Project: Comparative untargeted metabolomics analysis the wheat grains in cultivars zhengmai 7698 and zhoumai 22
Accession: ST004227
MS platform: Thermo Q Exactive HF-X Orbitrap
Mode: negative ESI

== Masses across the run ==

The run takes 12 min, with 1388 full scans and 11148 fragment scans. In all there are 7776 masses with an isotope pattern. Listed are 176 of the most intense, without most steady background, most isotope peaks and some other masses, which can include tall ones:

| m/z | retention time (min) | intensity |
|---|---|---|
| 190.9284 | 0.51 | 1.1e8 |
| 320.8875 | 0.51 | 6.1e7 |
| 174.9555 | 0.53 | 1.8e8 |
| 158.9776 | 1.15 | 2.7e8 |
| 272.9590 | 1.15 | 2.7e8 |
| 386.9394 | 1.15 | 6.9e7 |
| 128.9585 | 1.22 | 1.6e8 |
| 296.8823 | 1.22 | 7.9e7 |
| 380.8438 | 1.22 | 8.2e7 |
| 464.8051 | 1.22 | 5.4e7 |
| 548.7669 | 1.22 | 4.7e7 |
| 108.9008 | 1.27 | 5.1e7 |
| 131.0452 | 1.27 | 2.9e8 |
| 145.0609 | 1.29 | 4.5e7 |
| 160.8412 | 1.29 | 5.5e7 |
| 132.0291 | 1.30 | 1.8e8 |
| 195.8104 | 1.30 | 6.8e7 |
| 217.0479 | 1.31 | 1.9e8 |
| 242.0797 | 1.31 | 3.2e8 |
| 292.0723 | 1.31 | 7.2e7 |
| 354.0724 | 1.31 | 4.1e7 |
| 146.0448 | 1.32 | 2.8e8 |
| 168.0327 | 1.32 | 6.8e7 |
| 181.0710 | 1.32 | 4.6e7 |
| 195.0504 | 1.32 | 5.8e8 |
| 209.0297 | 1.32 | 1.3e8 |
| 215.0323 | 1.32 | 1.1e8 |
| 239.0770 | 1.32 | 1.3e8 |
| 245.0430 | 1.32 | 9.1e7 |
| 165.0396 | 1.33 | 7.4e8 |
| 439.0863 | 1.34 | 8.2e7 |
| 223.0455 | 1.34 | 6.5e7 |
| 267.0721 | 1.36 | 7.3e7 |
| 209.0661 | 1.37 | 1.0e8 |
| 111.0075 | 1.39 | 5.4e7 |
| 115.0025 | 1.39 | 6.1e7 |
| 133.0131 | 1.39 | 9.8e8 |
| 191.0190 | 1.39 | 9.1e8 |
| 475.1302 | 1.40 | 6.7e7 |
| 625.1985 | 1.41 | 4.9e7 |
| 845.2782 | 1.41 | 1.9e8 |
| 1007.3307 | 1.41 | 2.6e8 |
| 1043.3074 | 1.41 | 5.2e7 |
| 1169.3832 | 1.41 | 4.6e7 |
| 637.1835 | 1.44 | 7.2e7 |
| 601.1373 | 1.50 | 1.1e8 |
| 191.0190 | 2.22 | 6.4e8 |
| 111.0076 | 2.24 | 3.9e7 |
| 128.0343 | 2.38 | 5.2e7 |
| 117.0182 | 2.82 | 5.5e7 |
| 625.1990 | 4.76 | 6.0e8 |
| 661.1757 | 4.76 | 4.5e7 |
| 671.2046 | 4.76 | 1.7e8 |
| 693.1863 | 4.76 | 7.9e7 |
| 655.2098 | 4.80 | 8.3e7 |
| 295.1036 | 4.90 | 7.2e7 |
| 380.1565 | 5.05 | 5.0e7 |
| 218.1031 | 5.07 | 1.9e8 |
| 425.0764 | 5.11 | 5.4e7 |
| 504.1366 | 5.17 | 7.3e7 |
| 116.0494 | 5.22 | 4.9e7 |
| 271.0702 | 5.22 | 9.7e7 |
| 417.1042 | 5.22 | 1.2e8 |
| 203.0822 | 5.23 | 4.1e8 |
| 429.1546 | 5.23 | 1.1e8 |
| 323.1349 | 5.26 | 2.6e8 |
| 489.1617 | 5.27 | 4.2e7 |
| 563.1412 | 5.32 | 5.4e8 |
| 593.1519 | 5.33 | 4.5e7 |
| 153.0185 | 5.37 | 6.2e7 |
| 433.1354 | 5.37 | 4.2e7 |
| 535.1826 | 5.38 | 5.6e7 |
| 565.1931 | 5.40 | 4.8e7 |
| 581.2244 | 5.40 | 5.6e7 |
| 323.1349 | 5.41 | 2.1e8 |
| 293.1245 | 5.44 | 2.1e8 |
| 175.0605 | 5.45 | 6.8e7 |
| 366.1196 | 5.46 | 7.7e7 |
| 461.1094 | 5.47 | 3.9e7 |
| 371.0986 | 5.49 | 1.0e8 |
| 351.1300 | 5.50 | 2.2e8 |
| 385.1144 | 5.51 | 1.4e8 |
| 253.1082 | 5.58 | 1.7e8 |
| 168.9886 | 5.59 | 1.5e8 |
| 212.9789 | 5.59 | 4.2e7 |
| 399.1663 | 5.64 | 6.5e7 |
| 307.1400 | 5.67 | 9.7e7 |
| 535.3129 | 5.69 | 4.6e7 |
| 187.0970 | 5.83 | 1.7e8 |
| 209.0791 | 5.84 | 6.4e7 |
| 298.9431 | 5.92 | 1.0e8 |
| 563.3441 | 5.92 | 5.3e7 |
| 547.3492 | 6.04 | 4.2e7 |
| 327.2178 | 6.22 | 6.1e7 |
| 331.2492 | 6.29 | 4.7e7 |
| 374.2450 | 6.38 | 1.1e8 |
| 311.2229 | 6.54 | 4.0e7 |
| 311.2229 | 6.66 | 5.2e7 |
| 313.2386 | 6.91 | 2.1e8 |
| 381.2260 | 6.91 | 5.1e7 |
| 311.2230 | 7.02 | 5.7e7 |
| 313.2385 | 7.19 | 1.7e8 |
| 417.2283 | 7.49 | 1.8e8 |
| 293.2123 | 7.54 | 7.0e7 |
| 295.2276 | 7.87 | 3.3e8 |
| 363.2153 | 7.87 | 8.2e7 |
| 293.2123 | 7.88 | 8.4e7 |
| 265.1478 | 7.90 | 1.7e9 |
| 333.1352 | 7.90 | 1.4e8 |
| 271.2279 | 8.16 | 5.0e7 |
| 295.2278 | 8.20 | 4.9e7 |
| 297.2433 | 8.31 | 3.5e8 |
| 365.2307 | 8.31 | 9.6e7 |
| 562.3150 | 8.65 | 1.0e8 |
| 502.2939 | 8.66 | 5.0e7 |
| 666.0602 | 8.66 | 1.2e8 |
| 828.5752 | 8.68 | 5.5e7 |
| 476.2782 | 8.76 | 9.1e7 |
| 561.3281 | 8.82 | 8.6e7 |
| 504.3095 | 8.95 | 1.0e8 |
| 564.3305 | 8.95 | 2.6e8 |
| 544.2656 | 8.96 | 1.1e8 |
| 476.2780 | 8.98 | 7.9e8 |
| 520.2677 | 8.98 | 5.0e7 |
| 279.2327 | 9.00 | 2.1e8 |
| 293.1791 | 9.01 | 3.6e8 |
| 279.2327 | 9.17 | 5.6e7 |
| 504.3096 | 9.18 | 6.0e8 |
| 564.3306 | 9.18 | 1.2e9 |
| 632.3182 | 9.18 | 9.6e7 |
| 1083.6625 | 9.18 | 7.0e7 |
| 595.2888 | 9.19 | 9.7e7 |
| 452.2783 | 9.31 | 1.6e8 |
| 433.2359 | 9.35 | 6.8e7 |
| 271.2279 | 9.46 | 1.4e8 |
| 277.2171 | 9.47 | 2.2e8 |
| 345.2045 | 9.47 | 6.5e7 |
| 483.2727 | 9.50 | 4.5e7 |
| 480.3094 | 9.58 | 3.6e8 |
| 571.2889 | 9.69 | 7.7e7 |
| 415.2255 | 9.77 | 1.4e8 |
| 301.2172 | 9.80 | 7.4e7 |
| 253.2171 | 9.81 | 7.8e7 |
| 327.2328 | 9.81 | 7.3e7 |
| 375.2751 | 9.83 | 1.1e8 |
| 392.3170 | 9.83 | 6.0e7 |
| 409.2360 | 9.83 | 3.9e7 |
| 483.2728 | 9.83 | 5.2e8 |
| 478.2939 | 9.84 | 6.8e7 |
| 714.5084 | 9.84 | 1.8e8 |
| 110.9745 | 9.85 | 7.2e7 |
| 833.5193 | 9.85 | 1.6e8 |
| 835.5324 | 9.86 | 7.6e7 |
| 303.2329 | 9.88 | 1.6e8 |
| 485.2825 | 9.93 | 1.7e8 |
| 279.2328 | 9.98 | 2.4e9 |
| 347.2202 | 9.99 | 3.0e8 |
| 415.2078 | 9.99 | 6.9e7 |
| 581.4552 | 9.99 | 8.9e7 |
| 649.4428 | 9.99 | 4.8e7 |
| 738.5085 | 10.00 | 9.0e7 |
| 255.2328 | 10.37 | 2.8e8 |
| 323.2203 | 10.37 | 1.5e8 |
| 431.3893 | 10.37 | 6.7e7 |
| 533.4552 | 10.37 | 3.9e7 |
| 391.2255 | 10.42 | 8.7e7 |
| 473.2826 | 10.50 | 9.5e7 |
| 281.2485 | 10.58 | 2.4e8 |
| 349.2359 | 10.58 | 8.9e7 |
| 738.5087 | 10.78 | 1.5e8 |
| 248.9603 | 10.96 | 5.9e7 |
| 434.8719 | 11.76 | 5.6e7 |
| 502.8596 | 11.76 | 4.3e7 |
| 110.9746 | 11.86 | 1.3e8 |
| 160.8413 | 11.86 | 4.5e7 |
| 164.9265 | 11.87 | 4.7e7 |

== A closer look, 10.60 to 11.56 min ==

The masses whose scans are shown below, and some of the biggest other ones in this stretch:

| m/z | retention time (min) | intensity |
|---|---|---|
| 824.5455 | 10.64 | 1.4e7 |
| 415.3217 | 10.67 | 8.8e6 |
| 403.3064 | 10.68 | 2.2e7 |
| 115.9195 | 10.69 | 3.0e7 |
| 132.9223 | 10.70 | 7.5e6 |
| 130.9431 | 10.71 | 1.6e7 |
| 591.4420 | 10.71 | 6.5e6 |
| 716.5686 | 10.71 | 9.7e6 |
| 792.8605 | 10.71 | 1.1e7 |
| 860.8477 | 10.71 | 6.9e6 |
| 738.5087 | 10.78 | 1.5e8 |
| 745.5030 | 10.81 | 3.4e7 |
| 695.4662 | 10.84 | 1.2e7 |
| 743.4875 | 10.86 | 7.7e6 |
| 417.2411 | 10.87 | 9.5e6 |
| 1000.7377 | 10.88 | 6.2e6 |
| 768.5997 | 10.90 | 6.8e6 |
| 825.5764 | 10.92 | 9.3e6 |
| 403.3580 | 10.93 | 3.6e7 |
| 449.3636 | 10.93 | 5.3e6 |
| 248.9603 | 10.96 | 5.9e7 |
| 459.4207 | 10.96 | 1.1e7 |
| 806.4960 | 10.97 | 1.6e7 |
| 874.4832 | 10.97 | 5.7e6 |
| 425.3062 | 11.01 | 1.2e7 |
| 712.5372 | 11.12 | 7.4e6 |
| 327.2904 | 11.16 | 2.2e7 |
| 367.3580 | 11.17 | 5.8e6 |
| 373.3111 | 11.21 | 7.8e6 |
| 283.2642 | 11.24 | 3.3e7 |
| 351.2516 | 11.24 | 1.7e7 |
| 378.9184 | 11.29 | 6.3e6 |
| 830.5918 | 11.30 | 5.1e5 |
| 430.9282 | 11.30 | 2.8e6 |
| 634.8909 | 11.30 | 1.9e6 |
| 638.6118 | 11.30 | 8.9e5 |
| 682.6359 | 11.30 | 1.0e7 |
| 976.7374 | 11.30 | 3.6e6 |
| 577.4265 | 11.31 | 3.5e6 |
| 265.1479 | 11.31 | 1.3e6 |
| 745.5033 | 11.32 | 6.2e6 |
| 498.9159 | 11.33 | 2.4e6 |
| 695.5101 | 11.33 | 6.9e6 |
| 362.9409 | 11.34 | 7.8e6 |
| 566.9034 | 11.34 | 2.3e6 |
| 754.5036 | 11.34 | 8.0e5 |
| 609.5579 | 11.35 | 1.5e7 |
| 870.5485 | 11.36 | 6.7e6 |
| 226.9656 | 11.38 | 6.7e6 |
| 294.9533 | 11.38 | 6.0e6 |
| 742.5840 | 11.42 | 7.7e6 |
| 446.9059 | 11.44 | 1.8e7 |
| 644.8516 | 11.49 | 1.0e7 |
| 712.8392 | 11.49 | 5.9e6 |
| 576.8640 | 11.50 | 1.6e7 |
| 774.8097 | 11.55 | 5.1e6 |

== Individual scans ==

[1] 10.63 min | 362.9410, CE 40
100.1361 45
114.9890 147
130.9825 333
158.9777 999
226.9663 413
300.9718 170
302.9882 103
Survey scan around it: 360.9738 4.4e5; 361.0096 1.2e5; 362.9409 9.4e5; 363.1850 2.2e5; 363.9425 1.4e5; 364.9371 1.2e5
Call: Likely inorganic or metal-containing ion. Estimated probability 0.80.

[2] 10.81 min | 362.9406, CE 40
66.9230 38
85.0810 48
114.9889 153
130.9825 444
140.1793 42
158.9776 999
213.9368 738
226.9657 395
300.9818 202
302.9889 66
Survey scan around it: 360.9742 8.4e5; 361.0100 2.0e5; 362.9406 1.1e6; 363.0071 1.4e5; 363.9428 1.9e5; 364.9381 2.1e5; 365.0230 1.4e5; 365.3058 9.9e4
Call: Likely inorganic or metal-containing ion. Estimated probability 0.80.

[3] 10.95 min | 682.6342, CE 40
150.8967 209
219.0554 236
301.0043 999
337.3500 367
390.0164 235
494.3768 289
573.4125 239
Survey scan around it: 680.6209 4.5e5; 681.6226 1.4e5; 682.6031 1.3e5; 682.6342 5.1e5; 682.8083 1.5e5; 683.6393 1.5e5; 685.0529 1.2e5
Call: Ion formula probably C42H84NO5-. This scan alone may not settle the call.

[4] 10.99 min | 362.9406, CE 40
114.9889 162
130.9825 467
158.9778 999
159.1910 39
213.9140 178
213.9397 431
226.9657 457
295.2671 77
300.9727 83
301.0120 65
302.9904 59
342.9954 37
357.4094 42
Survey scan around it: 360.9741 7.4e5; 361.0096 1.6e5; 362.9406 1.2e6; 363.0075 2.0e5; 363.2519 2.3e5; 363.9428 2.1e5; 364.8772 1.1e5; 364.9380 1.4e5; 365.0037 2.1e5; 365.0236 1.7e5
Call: Likely inorganic or metal-containing ion. Estimated probability 0.80.

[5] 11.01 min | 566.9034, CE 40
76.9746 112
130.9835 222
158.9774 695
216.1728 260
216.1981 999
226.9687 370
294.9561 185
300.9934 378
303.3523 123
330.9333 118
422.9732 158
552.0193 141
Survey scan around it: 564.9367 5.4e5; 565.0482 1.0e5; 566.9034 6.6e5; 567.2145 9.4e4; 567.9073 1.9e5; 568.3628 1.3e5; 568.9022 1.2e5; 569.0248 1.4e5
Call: Likely inorganic or metal-containing ion. This scan alone may not settle the call. Estimated probability 0.78.

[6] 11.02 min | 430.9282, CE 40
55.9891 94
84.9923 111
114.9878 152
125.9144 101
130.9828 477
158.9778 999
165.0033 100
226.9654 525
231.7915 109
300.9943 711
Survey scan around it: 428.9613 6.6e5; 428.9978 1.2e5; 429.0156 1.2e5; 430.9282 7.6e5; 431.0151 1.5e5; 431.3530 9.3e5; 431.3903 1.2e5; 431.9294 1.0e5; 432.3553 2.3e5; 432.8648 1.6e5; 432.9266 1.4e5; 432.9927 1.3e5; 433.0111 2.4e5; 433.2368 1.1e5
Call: Likely inorganic or metal-containing ion. Estimated probability 0.80. The spectrum may be mixed.

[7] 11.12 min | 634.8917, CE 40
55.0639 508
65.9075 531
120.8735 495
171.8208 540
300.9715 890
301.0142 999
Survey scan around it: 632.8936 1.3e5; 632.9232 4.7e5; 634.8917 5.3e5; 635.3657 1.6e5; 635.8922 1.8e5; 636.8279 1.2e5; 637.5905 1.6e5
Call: Likely inorganic or metal-containing ion. Estimated probability 0.65.

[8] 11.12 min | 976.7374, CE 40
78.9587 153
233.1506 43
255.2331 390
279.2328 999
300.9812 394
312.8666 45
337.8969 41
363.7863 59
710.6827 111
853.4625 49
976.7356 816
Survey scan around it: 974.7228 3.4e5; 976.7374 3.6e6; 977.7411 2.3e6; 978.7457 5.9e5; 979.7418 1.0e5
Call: Ion formula probably C57H103NO9P-. This scan alone may not settle the call.

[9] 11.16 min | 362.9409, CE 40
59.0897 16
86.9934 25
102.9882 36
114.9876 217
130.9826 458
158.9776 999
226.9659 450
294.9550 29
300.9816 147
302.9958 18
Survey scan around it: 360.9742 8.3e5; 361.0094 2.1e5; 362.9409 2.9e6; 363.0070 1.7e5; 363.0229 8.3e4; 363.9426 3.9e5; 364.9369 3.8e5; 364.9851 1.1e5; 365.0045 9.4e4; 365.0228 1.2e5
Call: Likely inorganic or metal-containing ion. Estimated probability 0.80.

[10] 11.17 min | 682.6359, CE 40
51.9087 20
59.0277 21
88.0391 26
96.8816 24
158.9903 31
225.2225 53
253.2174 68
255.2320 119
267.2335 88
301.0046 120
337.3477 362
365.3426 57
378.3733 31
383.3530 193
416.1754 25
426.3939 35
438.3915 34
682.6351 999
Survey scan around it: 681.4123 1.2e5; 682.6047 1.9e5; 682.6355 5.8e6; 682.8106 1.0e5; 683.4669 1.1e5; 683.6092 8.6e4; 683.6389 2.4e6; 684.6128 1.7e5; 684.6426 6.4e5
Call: Ion formula C42H84NO5-; adduct and structure open.

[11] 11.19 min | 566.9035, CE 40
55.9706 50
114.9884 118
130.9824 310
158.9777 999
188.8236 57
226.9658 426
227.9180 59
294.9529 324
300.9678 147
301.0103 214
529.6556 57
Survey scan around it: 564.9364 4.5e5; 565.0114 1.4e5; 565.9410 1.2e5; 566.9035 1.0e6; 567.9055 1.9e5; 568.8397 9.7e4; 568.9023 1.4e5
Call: Likely inorganic or metal-containing ion. Estimated probability 0.80.

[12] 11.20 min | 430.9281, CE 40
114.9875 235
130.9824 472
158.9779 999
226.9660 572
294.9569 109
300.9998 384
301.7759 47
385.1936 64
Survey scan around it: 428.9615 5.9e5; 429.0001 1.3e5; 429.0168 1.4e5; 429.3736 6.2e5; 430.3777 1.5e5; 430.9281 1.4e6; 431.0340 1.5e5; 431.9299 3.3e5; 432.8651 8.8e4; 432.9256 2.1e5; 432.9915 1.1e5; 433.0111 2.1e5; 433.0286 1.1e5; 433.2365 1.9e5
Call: Likely inorganic or metal-containing ion. Estimated probability 0.80.

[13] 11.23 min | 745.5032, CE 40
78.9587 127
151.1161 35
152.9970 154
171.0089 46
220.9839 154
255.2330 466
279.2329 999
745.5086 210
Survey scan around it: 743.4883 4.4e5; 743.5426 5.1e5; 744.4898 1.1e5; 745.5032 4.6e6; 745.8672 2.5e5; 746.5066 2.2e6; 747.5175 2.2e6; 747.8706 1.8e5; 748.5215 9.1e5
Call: Ion formula C40H74O10P-; adduct and structure open. This scan alone may not settle the call.

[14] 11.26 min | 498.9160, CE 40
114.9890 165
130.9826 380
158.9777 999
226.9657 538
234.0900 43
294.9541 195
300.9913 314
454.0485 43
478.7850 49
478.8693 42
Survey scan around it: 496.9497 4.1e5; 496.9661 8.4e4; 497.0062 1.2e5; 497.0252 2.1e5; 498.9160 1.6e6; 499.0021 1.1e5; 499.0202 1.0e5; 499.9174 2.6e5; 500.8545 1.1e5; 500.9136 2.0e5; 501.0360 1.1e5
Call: Likely inorganic or metal-containing ion. Estimated probability 0.80.

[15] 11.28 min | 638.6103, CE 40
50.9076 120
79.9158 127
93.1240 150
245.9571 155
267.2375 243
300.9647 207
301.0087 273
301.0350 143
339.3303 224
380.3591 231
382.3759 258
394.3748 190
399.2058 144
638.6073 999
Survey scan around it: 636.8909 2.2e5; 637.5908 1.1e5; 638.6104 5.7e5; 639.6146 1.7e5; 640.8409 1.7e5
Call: Ion formula probably C40H80NO4-. Some main peaks are unassigned, so the spectrum may be mixed.

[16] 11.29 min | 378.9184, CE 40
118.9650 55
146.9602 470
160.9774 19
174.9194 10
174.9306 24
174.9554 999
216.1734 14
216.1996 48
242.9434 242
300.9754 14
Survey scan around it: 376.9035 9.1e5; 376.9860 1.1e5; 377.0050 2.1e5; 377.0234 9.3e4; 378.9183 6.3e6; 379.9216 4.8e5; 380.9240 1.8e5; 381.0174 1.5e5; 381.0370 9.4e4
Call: Likely inorganic or metal-containing ion. Estimated probability 0.80.

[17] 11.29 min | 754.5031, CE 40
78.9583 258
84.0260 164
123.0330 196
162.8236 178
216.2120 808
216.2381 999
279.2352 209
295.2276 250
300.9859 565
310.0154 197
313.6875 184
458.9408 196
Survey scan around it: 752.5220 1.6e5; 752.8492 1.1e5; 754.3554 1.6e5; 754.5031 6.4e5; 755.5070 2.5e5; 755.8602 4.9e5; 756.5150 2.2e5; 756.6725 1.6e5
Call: Ion formula probably C41H73NO9P-. Some main peaks are unassigned, so the spectrum may be mixed.

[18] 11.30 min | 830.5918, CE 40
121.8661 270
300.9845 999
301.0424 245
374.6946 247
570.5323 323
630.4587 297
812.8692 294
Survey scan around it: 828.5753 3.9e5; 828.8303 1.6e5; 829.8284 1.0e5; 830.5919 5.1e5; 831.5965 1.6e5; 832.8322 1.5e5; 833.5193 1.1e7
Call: Ion formula probably C45H85NO10P-.

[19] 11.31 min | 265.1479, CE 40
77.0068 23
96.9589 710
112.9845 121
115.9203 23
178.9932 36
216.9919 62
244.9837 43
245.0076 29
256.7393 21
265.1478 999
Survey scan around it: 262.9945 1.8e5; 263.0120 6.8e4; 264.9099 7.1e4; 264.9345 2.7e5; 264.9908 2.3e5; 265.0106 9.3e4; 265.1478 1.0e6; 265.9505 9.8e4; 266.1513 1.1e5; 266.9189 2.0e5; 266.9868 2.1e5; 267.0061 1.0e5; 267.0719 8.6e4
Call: Ranked ion formulas (unconfirmed): C12H25O4S- 0.33. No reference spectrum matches.

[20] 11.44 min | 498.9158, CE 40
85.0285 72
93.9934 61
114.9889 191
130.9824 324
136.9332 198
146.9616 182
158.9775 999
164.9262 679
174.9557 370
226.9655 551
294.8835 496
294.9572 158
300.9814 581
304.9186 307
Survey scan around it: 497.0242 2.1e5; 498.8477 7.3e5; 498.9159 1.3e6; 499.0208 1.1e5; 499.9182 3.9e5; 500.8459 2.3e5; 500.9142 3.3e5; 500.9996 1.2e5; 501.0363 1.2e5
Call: Likely inorganic or metal-containing ion. Estimated probability 0.80.

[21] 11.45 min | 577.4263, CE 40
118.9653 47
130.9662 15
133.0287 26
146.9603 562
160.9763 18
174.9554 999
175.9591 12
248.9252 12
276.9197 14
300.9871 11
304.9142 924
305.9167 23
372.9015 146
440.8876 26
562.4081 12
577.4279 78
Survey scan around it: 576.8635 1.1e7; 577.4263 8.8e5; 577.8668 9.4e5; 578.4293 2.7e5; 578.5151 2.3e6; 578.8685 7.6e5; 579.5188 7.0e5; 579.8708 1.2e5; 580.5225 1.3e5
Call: Ion formula C38H57O4-; adduct and structure open. This scan alone may not settle the call. Some main peaks are unassigned, so the spectrum may be mixed. The spectrum may be mixed.

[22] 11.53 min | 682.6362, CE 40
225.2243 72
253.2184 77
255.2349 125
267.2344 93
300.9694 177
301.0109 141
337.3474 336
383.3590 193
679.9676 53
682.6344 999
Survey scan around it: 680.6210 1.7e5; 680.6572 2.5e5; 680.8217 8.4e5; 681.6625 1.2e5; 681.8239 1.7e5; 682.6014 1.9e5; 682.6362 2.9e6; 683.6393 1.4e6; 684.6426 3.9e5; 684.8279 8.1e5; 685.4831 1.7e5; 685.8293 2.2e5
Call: Ion formula probably C42H84NO5-.

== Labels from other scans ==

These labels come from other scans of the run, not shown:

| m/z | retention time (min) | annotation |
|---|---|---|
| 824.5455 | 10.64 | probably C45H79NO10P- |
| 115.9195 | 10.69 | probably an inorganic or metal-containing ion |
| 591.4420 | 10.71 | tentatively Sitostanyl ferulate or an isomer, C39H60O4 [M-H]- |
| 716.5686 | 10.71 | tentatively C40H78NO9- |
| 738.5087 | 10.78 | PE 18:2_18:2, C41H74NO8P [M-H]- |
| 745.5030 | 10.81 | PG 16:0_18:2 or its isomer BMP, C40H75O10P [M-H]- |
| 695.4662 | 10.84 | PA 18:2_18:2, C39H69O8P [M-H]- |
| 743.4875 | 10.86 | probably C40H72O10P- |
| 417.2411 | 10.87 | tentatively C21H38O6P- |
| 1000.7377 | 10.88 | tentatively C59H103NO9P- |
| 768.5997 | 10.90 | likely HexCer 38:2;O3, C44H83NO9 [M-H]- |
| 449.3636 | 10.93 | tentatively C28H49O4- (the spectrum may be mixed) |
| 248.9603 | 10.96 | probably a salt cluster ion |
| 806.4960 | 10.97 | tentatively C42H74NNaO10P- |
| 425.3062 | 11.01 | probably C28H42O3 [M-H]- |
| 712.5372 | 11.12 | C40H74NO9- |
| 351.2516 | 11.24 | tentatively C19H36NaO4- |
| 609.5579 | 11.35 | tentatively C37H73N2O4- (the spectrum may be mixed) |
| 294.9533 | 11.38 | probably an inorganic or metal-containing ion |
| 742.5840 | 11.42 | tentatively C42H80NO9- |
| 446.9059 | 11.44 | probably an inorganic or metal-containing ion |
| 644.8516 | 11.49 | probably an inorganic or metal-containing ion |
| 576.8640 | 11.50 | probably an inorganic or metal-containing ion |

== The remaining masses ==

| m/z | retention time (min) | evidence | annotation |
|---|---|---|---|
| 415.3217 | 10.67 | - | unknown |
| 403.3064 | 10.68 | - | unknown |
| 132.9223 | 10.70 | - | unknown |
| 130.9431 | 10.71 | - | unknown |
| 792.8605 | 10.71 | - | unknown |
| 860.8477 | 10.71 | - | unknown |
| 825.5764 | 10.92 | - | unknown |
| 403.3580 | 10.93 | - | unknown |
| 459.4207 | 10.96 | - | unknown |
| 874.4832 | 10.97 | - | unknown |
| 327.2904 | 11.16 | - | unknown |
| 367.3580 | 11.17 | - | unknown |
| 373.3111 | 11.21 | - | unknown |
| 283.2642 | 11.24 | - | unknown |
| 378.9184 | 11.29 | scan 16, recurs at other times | probably an inorganic or metal-containing ion (perhaps background, or a peak's tail) |
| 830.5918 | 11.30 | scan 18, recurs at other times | tentatively C45H85NO10P- (perhaps background, or a peak's tail) |
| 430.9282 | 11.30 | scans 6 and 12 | probably an inorganic or metal-containing ion |
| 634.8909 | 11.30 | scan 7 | probably an inorganic or metal-containing ion |
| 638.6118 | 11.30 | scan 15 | tentatively C40H80NO4- (the spectrum may be mixed) |
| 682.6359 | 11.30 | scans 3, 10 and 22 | tentatively C42H84NO5- |
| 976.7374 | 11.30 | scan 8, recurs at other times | tentatively C57H103NO9P- (perhaps background, or a peak's tail) |
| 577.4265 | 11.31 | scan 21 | probably C38H57O4- (the spectrum may be mixed) |
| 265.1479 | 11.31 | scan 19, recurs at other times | unknown (perhaps background, or a peak's tail) |
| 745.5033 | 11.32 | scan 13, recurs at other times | probably C40H74O10P- (perhaps background, or a peak's tail) |
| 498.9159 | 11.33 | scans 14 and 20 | probably an inorganic or metal-containing ion |
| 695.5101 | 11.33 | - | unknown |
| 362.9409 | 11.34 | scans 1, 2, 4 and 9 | probably an inorganic or metal-containing ion |
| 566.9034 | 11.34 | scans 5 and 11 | probably an inorganic or metal-containing ion |
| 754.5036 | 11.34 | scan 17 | tentatively C41H73NO9P- (the spectrum may be mixed) |
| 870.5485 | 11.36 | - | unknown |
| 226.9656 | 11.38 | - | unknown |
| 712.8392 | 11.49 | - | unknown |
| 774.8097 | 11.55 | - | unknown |